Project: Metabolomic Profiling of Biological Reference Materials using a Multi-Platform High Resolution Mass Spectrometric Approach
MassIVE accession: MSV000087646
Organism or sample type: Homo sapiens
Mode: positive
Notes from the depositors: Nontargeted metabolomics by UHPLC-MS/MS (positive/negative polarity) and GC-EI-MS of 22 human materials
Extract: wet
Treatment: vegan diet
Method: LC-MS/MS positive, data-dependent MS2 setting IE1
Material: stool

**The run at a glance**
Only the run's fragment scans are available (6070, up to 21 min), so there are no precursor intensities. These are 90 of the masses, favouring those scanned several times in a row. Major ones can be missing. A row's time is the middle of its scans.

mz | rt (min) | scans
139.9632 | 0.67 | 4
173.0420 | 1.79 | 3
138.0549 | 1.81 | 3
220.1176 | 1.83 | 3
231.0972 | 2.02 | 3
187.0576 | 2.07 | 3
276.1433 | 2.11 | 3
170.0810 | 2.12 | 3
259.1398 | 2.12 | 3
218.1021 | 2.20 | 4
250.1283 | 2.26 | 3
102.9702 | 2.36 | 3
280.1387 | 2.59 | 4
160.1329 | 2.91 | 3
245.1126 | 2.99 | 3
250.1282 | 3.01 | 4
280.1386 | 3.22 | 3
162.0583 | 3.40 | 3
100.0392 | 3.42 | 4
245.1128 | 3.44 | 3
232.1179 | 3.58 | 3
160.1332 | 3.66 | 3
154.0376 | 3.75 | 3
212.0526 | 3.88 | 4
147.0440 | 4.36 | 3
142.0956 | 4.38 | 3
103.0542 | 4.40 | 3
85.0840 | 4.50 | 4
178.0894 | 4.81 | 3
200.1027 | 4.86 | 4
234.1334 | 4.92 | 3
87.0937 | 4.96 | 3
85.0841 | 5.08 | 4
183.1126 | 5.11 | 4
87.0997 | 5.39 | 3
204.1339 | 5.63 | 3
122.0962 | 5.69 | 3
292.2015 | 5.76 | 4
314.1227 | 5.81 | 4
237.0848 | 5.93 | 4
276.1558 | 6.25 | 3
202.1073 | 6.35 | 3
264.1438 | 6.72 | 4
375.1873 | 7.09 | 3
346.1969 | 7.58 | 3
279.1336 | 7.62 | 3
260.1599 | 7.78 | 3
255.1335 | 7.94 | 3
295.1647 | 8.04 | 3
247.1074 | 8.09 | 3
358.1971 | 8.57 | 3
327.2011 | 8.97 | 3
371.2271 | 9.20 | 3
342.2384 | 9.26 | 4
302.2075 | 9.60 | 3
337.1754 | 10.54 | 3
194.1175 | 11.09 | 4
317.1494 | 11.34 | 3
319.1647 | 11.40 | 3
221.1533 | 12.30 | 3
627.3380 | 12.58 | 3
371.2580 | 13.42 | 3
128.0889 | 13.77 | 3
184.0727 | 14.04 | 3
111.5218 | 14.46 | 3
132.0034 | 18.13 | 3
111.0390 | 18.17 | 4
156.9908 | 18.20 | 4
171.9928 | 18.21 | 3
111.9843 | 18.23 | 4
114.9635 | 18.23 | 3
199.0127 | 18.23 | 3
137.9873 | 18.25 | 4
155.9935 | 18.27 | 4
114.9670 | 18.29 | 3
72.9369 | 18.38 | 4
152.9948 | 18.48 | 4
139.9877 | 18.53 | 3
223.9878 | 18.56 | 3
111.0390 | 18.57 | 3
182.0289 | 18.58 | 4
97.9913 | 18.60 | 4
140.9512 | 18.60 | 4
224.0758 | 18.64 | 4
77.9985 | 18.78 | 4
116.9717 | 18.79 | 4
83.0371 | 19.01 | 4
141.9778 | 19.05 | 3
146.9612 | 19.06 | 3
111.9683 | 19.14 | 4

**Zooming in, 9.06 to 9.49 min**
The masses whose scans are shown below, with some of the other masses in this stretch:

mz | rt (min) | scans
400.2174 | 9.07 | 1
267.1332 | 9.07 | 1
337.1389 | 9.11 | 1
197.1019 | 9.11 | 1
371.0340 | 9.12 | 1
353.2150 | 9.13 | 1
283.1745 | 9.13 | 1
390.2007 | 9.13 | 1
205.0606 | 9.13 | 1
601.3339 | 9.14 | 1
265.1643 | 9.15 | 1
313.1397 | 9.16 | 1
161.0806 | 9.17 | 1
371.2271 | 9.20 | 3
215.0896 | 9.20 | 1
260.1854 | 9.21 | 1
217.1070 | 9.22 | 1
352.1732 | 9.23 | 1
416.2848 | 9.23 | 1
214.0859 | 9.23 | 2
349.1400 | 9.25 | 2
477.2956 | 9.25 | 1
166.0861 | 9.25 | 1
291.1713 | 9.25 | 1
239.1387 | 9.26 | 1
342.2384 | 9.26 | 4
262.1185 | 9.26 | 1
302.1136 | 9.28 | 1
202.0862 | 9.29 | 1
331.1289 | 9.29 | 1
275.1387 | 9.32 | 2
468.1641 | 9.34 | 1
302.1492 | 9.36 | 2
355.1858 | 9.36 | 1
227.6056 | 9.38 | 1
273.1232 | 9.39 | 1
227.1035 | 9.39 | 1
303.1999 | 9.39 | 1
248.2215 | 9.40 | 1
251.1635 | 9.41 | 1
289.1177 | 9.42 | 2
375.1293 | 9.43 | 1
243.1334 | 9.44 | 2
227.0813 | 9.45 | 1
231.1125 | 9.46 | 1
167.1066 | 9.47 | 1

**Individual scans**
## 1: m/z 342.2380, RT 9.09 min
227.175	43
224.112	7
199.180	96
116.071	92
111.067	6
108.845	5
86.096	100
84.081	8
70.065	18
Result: Tentatively Ile-Ile-Pro, CCC(C)C(N)C(=O)NC(C(=O)N1CCCC1C(=O)O)C(C)CC or a related isomer (C17H31N3O4, [M+H]+). Class: Carboxylic acids and derivatives.
Annotated peaks: 70.065 C4H8N+; 84.081 C5H10N+; 86.096 C5H12N+; 116.071 C5H10NO2+; 199.180 C11H23N2O+; 227.175 C12H23N2O2+
Candidates for C17H31N3O4 [M+H]+, with the chance of each: Ile-Ile-Pro, CCC(C)C(N)C(=O)NC(C(=O)N1CCCC1C(=O)O)C(C)CC: 25%; Ile-Leu-Pro, CCC(C)C(N)C(=O)NC(CC(C)C)C(=O)N1CCCC1C(=O)O: 8%; Leu-Ile-Pro, CCC(C)C(NC(=O)C(N)CC(C)C)C(=O)N1CCCC1C(=O)O: 5%; Leu-Leu-Pro, CC(C)CC(N)C(=O)NC(CC(C)C)C(=O)N1CCCC1C(=O)O: 5%; something else: 57%

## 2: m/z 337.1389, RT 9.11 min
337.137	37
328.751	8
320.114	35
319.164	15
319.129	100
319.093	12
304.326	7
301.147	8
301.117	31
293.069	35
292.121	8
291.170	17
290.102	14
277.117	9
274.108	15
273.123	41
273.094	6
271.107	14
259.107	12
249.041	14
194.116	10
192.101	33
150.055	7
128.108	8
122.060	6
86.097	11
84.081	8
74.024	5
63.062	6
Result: Ion C16H21N2O6+, likely [M+H]+ of C16H20N2O6; structure open.
Annotated peaks: 74.024 C2H4NO2+; 84.081 C5H10N+; 86.097 C5H12N+; 122.060 C7H8NO+; 128.108 C7H14NO+; 150.055 C8H8NO2+; 192.101 C11H14NO2+; 259.107 C14H15N2O3+; 271.107 C15H15N2O3+; 273.123 C15H17N2O3+; 274.108 C15H16NO4+; 290.102 C15H16NO5+; 301.117 C16H17N2O4+; 319.129 C16H19N2O5+; 337.137 C16H21N2O6+ precursor

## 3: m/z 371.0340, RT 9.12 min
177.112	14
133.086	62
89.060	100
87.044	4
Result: Tentative formulas, best first: C9H17NaO12P+, score 0.71. Top candidate: [M+Na]+ of C9H17O12P. If C9H17NaO12P+: assigned ions: 133.086 C6H13O3+, 89.060 C4H9O2+.

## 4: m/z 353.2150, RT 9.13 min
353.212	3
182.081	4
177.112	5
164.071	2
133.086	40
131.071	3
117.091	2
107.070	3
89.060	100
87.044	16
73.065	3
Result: Composition C16H33O8+; not identified further.
Annotated peaks: 87.044 C4H7O2+; 89.060 C4H9O2+; 133.086 C6H13O3+; 177.112 C8H17O4+
Candidates, with the chance of each: Octaethylene glycol, OCCOCCOCCOCCOCCOCCOCCOCCO as [M+H-H2O]+: 29%; 1,4,7,10,13,16,19,22-octaoxacyclotetracosane, C1COCCOCCOCCOCCOCCOCCOCCO1 as [M+H]+: 29%; something else: 42%

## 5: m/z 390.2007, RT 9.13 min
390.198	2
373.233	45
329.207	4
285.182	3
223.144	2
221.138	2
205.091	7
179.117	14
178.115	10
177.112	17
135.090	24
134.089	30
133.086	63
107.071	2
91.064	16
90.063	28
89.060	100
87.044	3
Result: Low-mass fragments fit 133.086 C6H13O3+, 89.060 C4H9O2+. Possible markers: 133.086 (polyethylene glycol unit), 89.060 (polyethylene glycol unit).

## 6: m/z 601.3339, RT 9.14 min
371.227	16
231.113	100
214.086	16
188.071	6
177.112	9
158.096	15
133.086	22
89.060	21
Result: Tentative formulas, best first: C29H49N2O11+, score 0.14. Low-mass fragments fit 158.096 C11H12N+, 133.086 C6H13O3+, 89.060 C4H9O2+. Possible markers: 133.086 (polyethylene glycol unit), 89.060 (polyethylene glycol unit).

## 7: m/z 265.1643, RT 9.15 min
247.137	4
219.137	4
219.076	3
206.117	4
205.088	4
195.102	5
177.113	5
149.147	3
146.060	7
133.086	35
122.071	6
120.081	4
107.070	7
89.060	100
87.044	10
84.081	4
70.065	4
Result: Ion formula probably C12H25O6+. Class: Organooxygen compounds.
Annotated peaks: 87.044 C4H7O2+; 89.060 C4H9O2+; 107.070 C4H11O3+; 133.086 C6H13O3+; 177.113 C8H17O4+; 195.102 C11H15O3+

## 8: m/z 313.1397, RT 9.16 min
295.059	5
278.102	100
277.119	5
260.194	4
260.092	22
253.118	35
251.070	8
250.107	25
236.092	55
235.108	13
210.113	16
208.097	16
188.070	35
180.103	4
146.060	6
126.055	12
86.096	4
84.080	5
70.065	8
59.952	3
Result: Ion formula probably C14H21N2O6+.
Annotated peaks: 70.065 C4H8N+; 84.080 C5H10N+; 126.055 C6H8NO2+; 146.060 C9H8NO+; 180.103 C10H14NO2+; 188.070 C11H10NO2+; 208.097 C11H14NO3+; 210.113 C11H16NO3+; 235.108 C12H15N2O3+; 236.092 C12H14NO4+; 250.107 C13H16NO4+; 253.118 C12H17N2O4+; 260.092 C14H14NO4+; 278.102 C14H16NO5+

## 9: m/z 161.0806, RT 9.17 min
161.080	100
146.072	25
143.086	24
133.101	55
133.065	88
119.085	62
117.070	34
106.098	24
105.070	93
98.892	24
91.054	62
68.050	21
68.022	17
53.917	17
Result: Low-mass fragments fit 68.050 C4H6N+.

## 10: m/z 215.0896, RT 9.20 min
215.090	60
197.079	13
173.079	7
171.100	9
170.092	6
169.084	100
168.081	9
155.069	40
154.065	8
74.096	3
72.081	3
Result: Composition C13H12NO2+; not identified further. The selected precursor is its M+1 isotope peak.

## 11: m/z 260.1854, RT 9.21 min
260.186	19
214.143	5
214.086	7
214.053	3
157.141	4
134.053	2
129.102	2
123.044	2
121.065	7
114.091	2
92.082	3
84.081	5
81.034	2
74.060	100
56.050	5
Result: Ion formula probably C13H26NO4+.
Annotated peaks: 56.050 C3H6N+; 74.060 C3H8NO+; 84.081 C5H10N+; 121.065 C8H9O+; 214.143 C11H20NO3+; 260.186 C13H26NO4+ precursor

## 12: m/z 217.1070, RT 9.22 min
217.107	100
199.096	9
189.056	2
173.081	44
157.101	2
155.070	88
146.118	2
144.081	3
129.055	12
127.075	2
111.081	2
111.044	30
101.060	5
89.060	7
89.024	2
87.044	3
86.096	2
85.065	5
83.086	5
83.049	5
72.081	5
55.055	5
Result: Composition C10H17O5+; not identified further.
Annotated peaks: 55.055 C4H7+; 83.049 C5H7O+; 83.086 C6H11+; 85.065 C5H9O+; 89.060 C4H9O2+; 101.060 C5H9O2+; 111.044 C6H7O2+; 129.055 C6H9O3+; 155.070 C8H11O3+; 173.081 C8H13O4+; 199.096 C10H15O4+; 217.107 C10H17O5+ precursor

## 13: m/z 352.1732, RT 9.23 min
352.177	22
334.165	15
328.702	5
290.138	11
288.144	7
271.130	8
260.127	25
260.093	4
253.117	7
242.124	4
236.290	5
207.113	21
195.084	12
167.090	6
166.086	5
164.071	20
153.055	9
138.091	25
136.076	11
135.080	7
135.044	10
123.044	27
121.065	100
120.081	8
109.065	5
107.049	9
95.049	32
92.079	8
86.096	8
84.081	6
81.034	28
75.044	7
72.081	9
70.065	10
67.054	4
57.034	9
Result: Ion formula probably C18H26NO6+.
Annotated peaks: 57.034 C3H5O+; 67.054 C5H7+; 70.065 C4H8N+; 72.081 C4H10N+; 75.044 C3H7O2+; 81.034 C5H5O+; 84.081 C5H10N+; 86.096 C5H12N+; 95.049 C6H7O+; 107.049 C7H7O+; 109.065 C7H9O+; 120.081 C8H10N+; 121.065 C8H9O+; 123.044 C7H7O2+; 135.044 C8H7O2+; 135.080 C9H11O+; 136.076 C8H10NO+; 138.091 C8H12NO+; 153.055 C8H9O3+; 164.071 C9H10NO2+; 166.086 C9H12NO2+; 260.127 C15H18NO3+; 288.144 C13H22NO6+; 290.138 C16H20NO4+; 334.165 C18H24NO5+; 352.177 C18H26NO6+ precursor

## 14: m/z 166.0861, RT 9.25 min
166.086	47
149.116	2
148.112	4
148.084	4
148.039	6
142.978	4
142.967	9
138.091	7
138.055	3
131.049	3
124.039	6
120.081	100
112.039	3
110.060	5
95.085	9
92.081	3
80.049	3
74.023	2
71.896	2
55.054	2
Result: Composition C9H12NO2+; not identified further.
Annotated peaks: 95.085 C7H11+; 110.060 C6H8NO+; 120.081 C8H10N+; 124.039 C6H6NO2+; 138.091 C8H12NO+; 166.086 C9H12NO2+ precursor

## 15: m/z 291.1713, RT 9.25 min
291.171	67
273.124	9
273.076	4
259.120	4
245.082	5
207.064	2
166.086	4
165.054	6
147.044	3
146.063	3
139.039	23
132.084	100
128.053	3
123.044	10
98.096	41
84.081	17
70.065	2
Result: Composition C16H23N2O3+; not identified further.

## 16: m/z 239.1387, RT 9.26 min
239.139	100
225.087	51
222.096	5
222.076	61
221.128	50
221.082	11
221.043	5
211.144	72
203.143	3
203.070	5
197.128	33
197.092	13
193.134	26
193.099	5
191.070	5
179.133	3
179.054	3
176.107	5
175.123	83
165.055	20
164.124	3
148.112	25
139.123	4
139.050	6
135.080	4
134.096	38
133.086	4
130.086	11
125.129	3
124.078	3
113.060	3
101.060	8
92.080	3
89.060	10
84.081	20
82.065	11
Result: Ion C12H19N2O3+, likely [M+H]+ of C12H18N2O3; structure open. Class: Carboxylic acids and derivatives.
Annotated peaks: 82.065 C5H8N+; 84.081 C5H10N+; 101.060 C5H9O2+; 113.060 C6H9O2+; 130.086 C6H12NO2+; 134.096 C9H12N+; 135.080 C9H11O+; 139.050 C6H7N2O2+; 139.123 C8H15N2+; 148.112 C10H14N+; 165.055 C9H9O3+; 175.123 C11H15N2+; 176.107 C11H14NO+; 193.134 C11H17N2O+; 197.092 C9H13N2O3+; 197.128 C10H17N2O2+; 211.144 C11H19N2O2+; 221.128 C12H17N2O2+; 239.139 C12H19N2O3+ precursor
Candidates for C12H18N2O3 [M+H]+, with the chance of each: 2-amino-6-(2-formyl-5-methylpyrrol-1-yl)hexanoic acid, Cc1ccc(C=O)n1CCCCC(N)C(=O)O (in silico): 15%; something else: 85%

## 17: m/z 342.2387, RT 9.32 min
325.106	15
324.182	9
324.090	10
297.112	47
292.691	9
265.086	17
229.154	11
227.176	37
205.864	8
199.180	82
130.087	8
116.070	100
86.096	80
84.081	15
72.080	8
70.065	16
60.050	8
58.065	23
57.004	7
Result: Ion C17H32N3O4+, likely [M+H]+ of C17H31N3O4; structure open.
Annotated peaks: 58.065 C3H8N+; 70.065 C4H8N+; 72.080 C4H10N+; 84.081 C5H10N+; 86.096 C5H12N+; 116.070 C5H10NO2+; 130.087 C6H12NO2+; 199.180 C11H23N2O+; 227.176 C12H23N2O2+; 229.154 C11H21N2O3+
Candidates for C17H31N3O4 [M+H]+, with the chance of each: Ile-Ile-Pro, CCC(C)C(N)C(=O)NC(C(=O)N1CCCC1C(=O)O)C(C)CC: 8%; Ile-Leu-Pro, CCC(C)C(N)C(=O)NC(CC(C)C)C(=O)N1CCCC1C(=O)O: 5%; Leu-Ile-Pro, CCC(C)C(NC(=O)C(N)CC(C)C)C(=O)N1CCCC1C(=O)O: 4%; something else: 83%

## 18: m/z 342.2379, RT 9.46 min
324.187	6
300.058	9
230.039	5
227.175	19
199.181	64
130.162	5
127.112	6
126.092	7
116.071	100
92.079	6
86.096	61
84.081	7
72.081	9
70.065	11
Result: Tentatively Ile-Ile-Pro, CCC(C)C(N)C(=O)NC(C(=O)N1CCCC1C(=O)O)C(C)CC or a related isomer (C17H31N3O4, [M+H]+). Class: Carboxylic acids and derivatives.
Annotated peaks: 70.065 C4H8N+; 72.081 C4H10N+; 84.081 C5H10N+; 86.096 C5H12N+; 116.071 C5H10NO2+; 126.092 C7H12NO+; 127.112 C8H15O+; 199.181 C11H23N2O+; 227.175 C12H23N2O2+
Candidates for C17H31N3O4 [M+H]+, with the chance of each: Ile-Ile-Pro, CCC(C)C(N)C(=O)NC(C(=O)N1CCCC1C(=O)O)C(C)CC: 25%; Ile-Leu-Pro, CCC(C)C(N)C(=O)NC(CC(C)C)C(=O)N1CCCC1C(=O)O: 8%; Leu-Ile-Pro, CCC(C)C(NC(=O)C(N)CC(C)C)C(=O)N1CCCC1C(=O)O: 5%; Leu-Leu-Pro, CC(C)CC(N)C(=O)NC(CC(C)C)C(=O)N1CCCC1C(=O)O: 5%; something else: 57%

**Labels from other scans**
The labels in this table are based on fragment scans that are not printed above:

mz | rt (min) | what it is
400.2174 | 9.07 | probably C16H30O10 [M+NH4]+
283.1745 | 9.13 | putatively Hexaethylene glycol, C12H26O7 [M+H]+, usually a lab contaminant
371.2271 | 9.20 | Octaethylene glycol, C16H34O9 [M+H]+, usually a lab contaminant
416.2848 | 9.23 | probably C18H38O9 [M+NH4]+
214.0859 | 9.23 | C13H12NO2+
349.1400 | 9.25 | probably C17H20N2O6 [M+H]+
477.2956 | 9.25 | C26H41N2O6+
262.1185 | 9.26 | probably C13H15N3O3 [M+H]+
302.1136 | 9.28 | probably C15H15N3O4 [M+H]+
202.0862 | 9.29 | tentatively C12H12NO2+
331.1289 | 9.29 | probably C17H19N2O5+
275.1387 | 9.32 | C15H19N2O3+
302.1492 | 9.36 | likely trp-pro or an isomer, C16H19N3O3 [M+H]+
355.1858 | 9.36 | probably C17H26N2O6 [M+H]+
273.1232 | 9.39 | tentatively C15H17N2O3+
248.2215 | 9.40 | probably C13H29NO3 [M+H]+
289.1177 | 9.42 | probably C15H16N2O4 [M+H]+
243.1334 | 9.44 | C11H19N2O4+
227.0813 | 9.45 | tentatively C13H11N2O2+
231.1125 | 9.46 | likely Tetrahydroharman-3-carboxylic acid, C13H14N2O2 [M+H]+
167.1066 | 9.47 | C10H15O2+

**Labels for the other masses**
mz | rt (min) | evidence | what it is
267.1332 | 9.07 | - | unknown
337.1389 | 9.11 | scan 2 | probably C16H20N2O6 [M+H]+
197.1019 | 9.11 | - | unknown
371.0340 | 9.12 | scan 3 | unknown
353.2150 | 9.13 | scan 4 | C16H33O8+
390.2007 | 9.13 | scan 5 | unknown
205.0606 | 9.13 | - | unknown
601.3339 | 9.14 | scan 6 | unknown
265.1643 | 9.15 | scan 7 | tentatively C12H25O6+
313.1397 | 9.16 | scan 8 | tentatively C14H21N2O6+
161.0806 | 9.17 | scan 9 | unknown
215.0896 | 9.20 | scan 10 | perhaps an isotope peak of C13H12NO2+
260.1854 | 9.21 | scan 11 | tentatively C13H26NO4+
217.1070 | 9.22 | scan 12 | C10H17O5+
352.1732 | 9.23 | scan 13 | tentatively C18H26NO6+
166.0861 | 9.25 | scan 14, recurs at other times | C9H12NO2+ (perhaps background, or a peak's tail)
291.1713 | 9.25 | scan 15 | probably C16H23N2O3+
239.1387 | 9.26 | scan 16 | probably C12H18N2O3 [M+H]+
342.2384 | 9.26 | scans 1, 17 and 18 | tentatively Ile-Ile-Pro or an isomer, C17H31N3O4 [M+H]+
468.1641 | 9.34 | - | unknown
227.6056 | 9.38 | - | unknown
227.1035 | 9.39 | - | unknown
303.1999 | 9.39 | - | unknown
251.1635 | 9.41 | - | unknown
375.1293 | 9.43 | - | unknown